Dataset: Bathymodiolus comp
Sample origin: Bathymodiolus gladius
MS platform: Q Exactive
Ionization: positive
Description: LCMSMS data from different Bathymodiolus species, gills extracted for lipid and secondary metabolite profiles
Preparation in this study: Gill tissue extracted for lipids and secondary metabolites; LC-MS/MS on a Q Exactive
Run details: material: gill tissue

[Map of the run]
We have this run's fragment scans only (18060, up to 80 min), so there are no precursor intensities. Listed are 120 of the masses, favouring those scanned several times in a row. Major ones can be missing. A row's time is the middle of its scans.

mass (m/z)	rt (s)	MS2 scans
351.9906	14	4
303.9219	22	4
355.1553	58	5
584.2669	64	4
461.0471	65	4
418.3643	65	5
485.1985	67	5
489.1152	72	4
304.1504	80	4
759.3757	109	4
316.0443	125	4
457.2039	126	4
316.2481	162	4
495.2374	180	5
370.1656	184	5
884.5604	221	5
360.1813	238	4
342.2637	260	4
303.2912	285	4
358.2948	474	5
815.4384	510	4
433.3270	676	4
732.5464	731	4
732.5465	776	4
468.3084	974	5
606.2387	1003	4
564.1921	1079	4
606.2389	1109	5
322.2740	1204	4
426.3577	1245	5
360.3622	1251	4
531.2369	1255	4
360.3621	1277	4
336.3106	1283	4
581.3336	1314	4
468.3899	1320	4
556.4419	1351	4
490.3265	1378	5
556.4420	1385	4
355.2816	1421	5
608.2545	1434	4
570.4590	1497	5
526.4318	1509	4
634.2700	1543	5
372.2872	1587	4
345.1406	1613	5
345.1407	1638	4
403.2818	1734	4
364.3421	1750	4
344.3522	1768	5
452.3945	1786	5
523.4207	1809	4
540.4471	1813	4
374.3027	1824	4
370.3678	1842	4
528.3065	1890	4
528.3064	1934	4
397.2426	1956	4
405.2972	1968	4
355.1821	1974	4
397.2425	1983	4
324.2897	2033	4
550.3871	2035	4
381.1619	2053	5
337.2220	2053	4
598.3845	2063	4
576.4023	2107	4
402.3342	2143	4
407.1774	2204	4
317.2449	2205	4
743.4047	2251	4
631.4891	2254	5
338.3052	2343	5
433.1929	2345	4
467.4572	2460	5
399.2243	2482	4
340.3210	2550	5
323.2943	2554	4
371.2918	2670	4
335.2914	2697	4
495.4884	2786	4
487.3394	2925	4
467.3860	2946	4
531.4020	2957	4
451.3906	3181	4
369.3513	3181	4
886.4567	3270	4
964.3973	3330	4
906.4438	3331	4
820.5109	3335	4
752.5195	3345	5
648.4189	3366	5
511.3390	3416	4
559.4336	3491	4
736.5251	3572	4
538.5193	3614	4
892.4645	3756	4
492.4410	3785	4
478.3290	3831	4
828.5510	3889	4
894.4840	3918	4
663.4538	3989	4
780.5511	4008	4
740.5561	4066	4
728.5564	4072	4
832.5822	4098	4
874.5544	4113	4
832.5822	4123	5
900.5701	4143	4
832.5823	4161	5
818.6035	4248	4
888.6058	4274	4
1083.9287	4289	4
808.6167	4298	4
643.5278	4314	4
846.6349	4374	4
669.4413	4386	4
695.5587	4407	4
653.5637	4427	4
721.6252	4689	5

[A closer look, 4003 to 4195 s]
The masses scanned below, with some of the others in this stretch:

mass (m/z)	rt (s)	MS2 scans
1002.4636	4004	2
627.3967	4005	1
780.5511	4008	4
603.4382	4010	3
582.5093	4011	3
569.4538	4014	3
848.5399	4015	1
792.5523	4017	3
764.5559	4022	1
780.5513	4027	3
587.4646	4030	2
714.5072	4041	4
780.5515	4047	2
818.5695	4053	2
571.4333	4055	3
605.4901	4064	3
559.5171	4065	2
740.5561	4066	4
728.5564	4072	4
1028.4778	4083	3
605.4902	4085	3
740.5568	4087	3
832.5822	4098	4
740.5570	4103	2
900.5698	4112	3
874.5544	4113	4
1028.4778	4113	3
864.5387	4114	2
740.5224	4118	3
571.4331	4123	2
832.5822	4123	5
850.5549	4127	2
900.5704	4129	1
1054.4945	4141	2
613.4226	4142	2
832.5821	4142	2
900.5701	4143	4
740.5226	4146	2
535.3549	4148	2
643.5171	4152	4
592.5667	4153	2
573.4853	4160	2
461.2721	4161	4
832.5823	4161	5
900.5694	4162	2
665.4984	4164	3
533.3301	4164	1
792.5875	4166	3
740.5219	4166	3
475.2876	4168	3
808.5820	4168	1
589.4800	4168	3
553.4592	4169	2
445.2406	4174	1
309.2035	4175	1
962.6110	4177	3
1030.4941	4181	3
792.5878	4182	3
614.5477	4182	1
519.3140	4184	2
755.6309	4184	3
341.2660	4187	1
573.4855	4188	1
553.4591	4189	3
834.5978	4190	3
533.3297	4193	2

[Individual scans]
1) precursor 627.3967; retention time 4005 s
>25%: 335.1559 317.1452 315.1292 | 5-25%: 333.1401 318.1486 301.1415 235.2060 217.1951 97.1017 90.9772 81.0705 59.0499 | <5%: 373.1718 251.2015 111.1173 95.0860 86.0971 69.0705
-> Low-mass fragments fit 97.1017 C7H13+, 81.0705 C6H9+. No confident formula. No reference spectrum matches.

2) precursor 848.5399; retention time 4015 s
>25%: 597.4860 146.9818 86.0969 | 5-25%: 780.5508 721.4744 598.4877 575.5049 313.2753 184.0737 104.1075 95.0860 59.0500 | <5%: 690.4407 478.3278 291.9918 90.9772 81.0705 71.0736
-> Low-mass fragments fit 104.1075 C5H14NO+, 95.0860 C7H11+, 86.0969 C5H12N+. No confident formula. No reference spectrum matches.

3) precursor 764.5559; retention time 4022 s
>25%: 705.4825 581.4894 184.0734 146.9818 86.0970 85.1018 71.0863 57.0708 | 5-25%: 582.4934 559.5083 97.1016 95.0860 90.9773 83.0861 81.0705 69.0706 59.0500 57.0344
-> Peaks explained: 146.9818 C2H5NaO4P+, 86.0970 C5H12N+, 57.0708 C4H9+. Lipid PC O-34:3 (C42H80NO7P, [M+Na]+); chains and positions are not fixed.

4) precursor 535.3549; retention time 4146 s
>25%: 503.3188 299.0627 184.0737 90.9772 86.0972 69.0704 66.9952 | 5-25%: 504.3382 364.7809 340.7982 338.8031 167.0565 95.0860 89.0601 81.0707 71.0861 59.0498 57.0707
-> Low-mass fragments fit 167.0565 C6H7N4O2+, 95.0860 C7H11+, 86.0972 C5H12N+, 71.0861 C5H11+, 69.0704 C5H9+. No confident formula. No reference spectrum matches.

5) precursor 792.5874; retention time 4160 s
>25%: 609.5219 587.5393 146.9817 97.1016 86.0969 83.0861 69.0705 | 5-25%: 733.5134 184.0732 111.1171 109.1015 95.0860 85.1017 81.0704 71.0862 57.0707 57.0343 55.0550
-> Low-mass fragments fit 111.1171 C8H15+, 97.1016 C7H13+, 86.0969 C5H12N+, 83.0861 C6H11+, 69.0705 C5H9+. No confident formula. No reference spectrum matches.

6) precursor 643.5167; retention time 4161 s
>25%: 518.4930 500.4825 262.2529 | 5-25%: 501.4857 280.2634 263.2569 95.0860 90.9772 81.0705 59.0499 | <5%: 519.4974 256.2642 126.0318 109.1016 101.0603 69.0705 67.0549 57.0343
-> Assigned ions: 280.2634 C18H34NO+, 262.2529 C18H32N+, 95.0860 C7H11+, 59.0499 C3H7O+. Ion formula C36H72N2O5P+; adduct and structure open.

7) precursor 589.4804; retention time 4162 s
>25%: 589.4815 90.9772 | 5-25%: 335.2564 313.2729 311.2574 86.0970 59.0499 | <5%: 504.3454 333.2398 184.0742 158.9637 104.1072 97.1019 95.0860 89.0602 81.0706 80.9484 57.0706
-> Low-mass fragments fit 97.1019 C7H13+, 95.0860 C7H11+, 89.0602 C4H9O2+, 86.0970 C5H12N+, 81.0706 C6H9+. No confident formula. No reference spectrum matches.

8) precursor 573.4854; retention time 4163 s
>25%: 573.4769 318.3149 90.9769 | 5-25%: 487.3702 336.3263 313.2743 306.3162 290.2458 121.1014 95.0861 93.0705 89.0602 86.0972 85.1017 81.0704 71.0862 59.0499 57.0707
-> Low-mass fragments fit 95.0861 C7H11+, 93.0705 C7H9+, 85.1017 C6H13+, 81.0704 C6H9+, 71.0862 C5H11+. No confident formula. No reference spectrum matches.

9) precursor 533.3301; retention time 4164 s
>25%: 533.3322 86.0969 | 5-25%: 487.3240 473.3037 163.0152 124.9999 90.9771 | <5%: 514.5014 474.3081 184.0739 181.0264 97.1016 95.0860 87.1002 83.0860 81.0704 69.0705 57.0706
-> Low-mass fragments fit 95.0860 C7H11+, 86.0969 C5H12N+, 83.0860 C6H11+, 81.0704 C6H9+, 69.0705 C5H9+. No confident formula. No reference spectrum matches.

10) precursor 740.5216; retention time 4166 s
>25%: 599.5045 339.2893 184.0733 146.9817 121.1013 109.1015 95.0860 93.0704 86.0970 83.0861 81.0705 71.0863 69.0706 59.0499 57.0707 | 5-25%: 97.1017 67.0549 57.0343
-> Mass differences fit C2H8NO4P to 599.5045. Fragments: 599.5045 C39H67O4+, 184.0733 C5H15NO4P+, 95.0860 C7H11+, 86.0970 C5H12N+. Tentative composition C41H75NO8P+.

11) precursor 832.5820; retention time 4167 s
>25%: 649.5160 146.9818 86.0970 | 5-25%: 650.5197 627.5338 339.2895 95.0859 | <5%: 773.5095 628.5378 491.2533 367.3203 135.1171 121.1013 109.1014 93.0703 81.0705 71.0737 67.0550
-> Assigned product ions: 627.5338 C39H72NaO4+, 339.2895 C21H39O3+, 146.9818 C2H5NaO4P+, 95.0859 C7H11+, 86.0970 C5H12N+. Ion C46H84NNaO8P+, likely [M+Na]+ of C46H84NO8P; structure open.

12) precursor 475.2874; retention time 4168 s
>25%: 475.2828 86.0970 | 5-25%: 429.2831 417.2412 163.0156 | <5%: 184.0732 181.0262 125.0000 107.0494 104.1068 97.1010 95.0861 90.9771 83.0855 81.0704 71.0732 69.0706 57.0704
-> Mass differences fit CH2O2 to 429.2831. Low-mass fragments fit 107.0494 C7H7O+, 95.0861 C7H11+, 86.0970 C5H12N+, 81.0704 C6H9+, 57.0704 C4H9+. No confident formula. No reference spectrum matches.

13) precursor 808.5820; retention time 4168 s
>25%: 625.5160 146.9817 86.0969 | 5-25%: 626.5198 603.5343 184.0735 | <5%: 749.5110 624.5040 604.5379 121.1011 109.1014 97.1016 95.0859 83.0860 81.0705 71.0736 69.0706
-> Fragments: 603.5343 C37H72NaO4+, 146.9817 C2H5NaO4P+, 95.0859 C7H11+, 86.0969 C5H12N+. Ion C44H84NNaO8P+, likely [M+Na]+ of C44H84NO8P; structure open.

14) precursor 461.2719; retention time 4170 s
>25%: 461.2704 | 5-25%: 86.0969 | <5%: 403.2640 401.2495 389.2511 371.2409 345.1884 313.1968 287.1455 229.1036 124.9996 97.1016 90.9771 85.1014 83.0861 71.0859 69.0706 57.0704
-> Low-mass fragments fit 97.1016 C7H13+, 86.0969 C5H12N+, 85.1014 C6H13+, 83.0861 C6H11+, 57.0704 C4H9+. No confident formula. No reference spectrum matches.

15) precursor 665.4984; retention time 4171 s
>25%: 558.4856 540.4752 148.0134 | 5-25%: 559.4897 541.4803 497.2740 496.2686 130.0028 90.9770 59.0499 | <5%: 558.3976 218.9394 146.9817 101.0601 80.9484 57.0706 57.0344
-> Ion C36H71N2NaO5P+, likely [M+Na]+ of C36H71N2O5P; structure open. This ion alone may not settle the call.

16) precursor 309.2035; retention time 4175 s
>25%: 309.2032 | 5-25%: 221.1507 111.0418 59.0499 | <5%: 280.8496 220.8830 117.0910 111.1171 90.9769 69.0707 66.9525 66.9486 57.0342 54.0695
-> Assigned product ions: 117.0910 C6H13O2+, 111.1171 C8H15+, 111.0418 C4H8NaO2+, 59.0499 C3H7O+. Tentatively 2,2,4-Trimethyl-1,3-pentadienol diisobutyrate, CC(C)C(=O)OCC(C)(C)C(OC(=O)C(C)C)C(C)C (C16H30O4, [M+Na]+).
Ranked candidates for C16H30O4 [M+Na]+:
  2,2,4-Trimethyl-1,3-pentadienol diisobutyrate, CC(C)C(=O)OCC(C)(C)C(OC(=O)C(C)C)C(C)C: 68%
  (3-butanoyloxy-2,2,4-trimethylpentyl) butanoate, CCCC(=O)OCC(C)(C)C(OC(=O)CCC)C(C)C: 6%
  2,4,4-trimethylpentane-1,3-diyl bis(2-methylpropanoate), CC(C)C(=O)OCC(C)C(OC(=O)C(C)C)C(C)(C)C: 6%
  something else: 20%

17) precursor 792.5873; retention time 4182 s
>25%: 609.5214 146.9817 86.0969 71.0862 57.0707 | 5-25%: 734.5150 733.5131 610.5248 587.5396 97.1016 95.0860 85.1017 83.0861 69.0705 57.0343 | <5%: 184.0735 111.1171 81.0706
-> Low-mass fragments fit 97.1016 C7H13+, 86.0969 C5H12N+, 85.1017 C6H13+, 83.0861 C6H11+, 71.0862 C5H11+. No confident formula. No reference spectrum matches.

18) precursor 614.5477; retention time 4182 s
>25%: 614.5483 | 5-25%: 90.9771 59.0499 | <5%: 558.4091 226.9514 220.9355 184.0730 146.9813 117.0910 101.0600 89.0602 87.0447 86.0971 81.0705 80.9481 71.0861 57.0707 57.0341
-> Low-mass fragments fit 117.0910 C6H13O2+, 101.0600 C5H9O2+, 89.0602 C4H9O2+, 86.0971 C5H12N+, 57.0341 C3H5O+. Often a marker: 89.0602 (polyethylene glycol unit); isomers are possible. No confident formula. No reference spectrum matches.

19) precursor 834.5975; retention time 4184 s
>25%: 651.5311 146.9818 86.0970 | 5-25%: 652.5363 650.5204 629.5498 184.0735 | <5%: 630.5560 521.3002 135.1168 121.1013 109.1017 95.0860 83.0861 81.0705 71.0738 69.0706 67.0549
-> Peaks explained: 629.5498 C39H74NaO4+, 146.9818 C2H5NaO4P+, 95.0860 C7H11+, 86.0970 C5H12N+, 81.0705 C6H9+. Ion C46H86NNaO8P+, likely [M+Na]+ of C46H86NO8P; structure open. Class: Glycerophospholipids.

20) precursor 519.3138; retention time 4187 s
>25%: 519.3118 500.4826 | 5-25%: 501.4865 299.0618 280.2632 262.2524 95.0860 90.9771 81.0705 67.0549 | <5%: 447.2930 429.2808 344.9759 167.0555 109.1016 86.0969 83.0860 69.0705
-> Low-mass fragments fit 109.1016 C8H13+, 95.0860 C7H11+, 81.0705 C6H9+, 69.0705 C5H9+, 67.0549 C5H7+. No confident formula. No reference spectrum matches.

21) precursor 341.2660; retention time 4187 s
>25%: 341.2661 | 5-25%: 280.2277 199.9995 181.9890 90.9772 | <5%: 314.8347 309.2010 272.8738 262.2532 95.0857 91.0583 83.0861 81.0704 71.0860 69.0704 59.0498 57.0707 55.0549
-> Low-mass fragments fit 83.0861 C6H11+, 81.0704 C6H9+, 71.0860 C5H11+, 69.0704 C5H9+, 59.0498 C3H7O+. No confident formula. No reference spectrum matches.

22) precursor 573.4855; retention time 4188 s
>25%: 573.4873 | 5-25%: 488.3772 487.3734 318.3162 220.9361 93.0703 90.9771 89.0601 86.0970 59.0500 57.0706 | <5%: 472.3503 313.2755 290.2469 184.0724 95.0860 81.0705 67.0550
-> Low-mass fragments fit 95.0860 C7H11+, 93.0703 C7H9+, 89.0601 C4H9O2+, 86.0970 C5H12N+, 81.0705 C6H9+. Often a marker: 89.0601 (polyethylene glycol unit); isomers are possible. No confident formula. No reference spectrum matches.

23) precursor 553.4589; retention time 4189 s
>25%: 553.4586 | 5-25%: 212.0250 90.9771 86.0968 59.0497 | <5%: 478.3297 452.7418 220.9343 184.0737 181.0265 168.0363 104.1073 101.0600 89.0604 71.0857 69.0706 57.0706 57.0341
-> Low-mass fragments fit 104.1073 C5H14NO+, 86.0968 C5H12N+, 69.0706 C5H9+, 59.0497 C3H7O+, 57.0341 C3H5O+. Often a marker: 104.1073 (choline); isomers are possible. No confident formula. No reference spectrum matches.

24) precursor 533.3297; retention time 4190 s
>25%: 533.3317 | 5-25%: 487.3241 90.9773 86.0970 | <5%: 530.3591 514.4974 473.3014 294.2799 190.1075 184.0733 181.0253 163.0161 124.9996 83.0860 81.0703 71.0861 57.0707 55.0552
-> Tentative composition C23H45N6O8+. The call may need more than this one scan.

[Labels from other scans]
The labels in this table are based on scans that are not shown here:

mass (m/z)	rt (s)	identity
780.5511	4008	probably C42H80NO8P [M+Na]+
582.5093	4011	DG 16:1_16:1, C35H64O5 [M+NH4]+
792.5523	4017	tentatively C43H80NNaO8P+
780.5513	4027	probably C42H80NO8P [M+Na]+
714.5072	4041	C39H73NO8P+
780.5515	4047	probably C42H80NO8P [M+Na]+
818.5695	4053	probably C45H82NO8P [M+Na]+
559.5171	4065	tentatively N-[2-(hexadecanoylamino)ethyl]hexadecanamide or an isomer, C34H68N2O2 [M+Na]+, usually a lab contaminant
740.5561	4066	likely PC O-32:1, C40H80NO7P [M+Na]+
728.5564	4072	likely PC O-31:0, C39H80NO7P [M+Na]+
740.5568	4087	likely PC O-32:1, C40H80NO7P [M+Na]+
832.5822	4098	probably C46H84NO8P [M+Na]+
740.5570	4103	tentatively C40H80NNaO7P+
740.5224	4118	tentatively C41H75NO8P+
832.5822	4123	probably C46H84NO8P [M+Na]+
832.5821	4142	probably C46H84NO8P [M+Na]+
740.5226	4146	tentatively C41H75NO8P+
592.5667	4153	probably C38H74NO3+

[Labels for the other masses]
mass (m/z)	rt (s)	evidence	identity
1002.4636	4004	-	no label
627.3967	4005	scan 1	no label
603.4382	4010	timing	probably [M+K]+ of the molecule that gives 582.5093 (DG 16:1_16:1)
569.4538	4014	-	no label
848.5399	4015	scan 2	no label
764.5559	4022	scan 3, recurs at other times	PC O-34:3, C42H80NO7P [M+Na]+ (perhaps background, or a peak's tail)
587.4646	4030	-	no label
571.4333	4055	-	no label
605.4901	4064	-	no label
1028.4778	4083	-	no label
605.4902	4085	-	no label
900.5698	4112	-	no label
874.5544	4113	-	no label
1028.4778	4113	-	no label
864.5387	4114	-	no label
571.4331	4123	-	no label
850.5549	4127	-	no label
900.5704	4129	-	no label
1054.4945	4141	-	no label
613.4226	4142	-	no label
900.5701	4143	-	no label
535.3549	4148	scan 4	no label
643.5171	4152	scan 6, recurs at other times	probably C36H72N2O5P+ (perhaps background, or a peak's tail)
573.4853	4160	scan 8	no label
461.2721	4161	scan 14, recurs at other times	no label (perhaps background, or a peak's tail)
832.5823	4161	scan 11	probably C46H84NO8P [M+Na]+
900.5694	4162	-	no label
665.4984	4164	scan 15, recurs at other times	probably C36H71N2O5P [M+Na]+ (perhaps background, or a peak's tail)
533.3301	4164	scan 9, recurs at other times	no label (perhaps background, or a peak's tail)
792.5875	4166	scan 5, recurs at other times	no label (perhaps background, or a peak's tail)
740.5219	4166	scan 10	tentatively C41H75NO8P+
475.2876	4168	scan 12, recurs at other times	no label (perhaps background, or a peak's tail)
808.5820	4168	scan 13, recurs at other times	probably C44H84NO8P [M+Na]+ (perhaps background, or a peak's tail)
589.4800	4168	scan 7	no label
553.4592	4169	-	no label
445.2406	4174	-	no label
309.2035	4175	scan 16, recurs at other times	tentatively 2,2,4-Trimethyl-1,3-pentadienol diisobutyrate, C16H30O4 [M+Na]+, usually a lab contaminant (perhaps background, or a peak's tail)
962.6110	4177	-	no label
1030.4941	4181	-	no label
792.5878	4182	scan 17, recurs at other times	no label (perhaps background, or a peak's tail)
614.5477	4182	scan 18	no label
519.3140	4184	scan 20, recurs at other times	no label (perhaps background, or a peak's tail)
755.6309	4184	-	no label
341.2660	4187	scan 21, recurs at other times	no label (perhaps background, or a peak's tail)
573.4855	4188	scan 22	no label
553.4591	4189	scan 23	no label
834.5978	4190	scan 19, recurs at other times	probably C46H86NO8P [M+Na]+ (perhaps background, or a peak's tail)
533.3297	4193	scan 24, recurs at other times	tentatively C23H45N6O8+ (perhaps background, or a peak's tail)

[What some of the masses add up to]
- At 4011 s, 2 masses probably come from one molecule, DG 16:1_16:1 (C35H64O5): 582.5093 [M+NH4]+ and 603.4382 [M+K]+.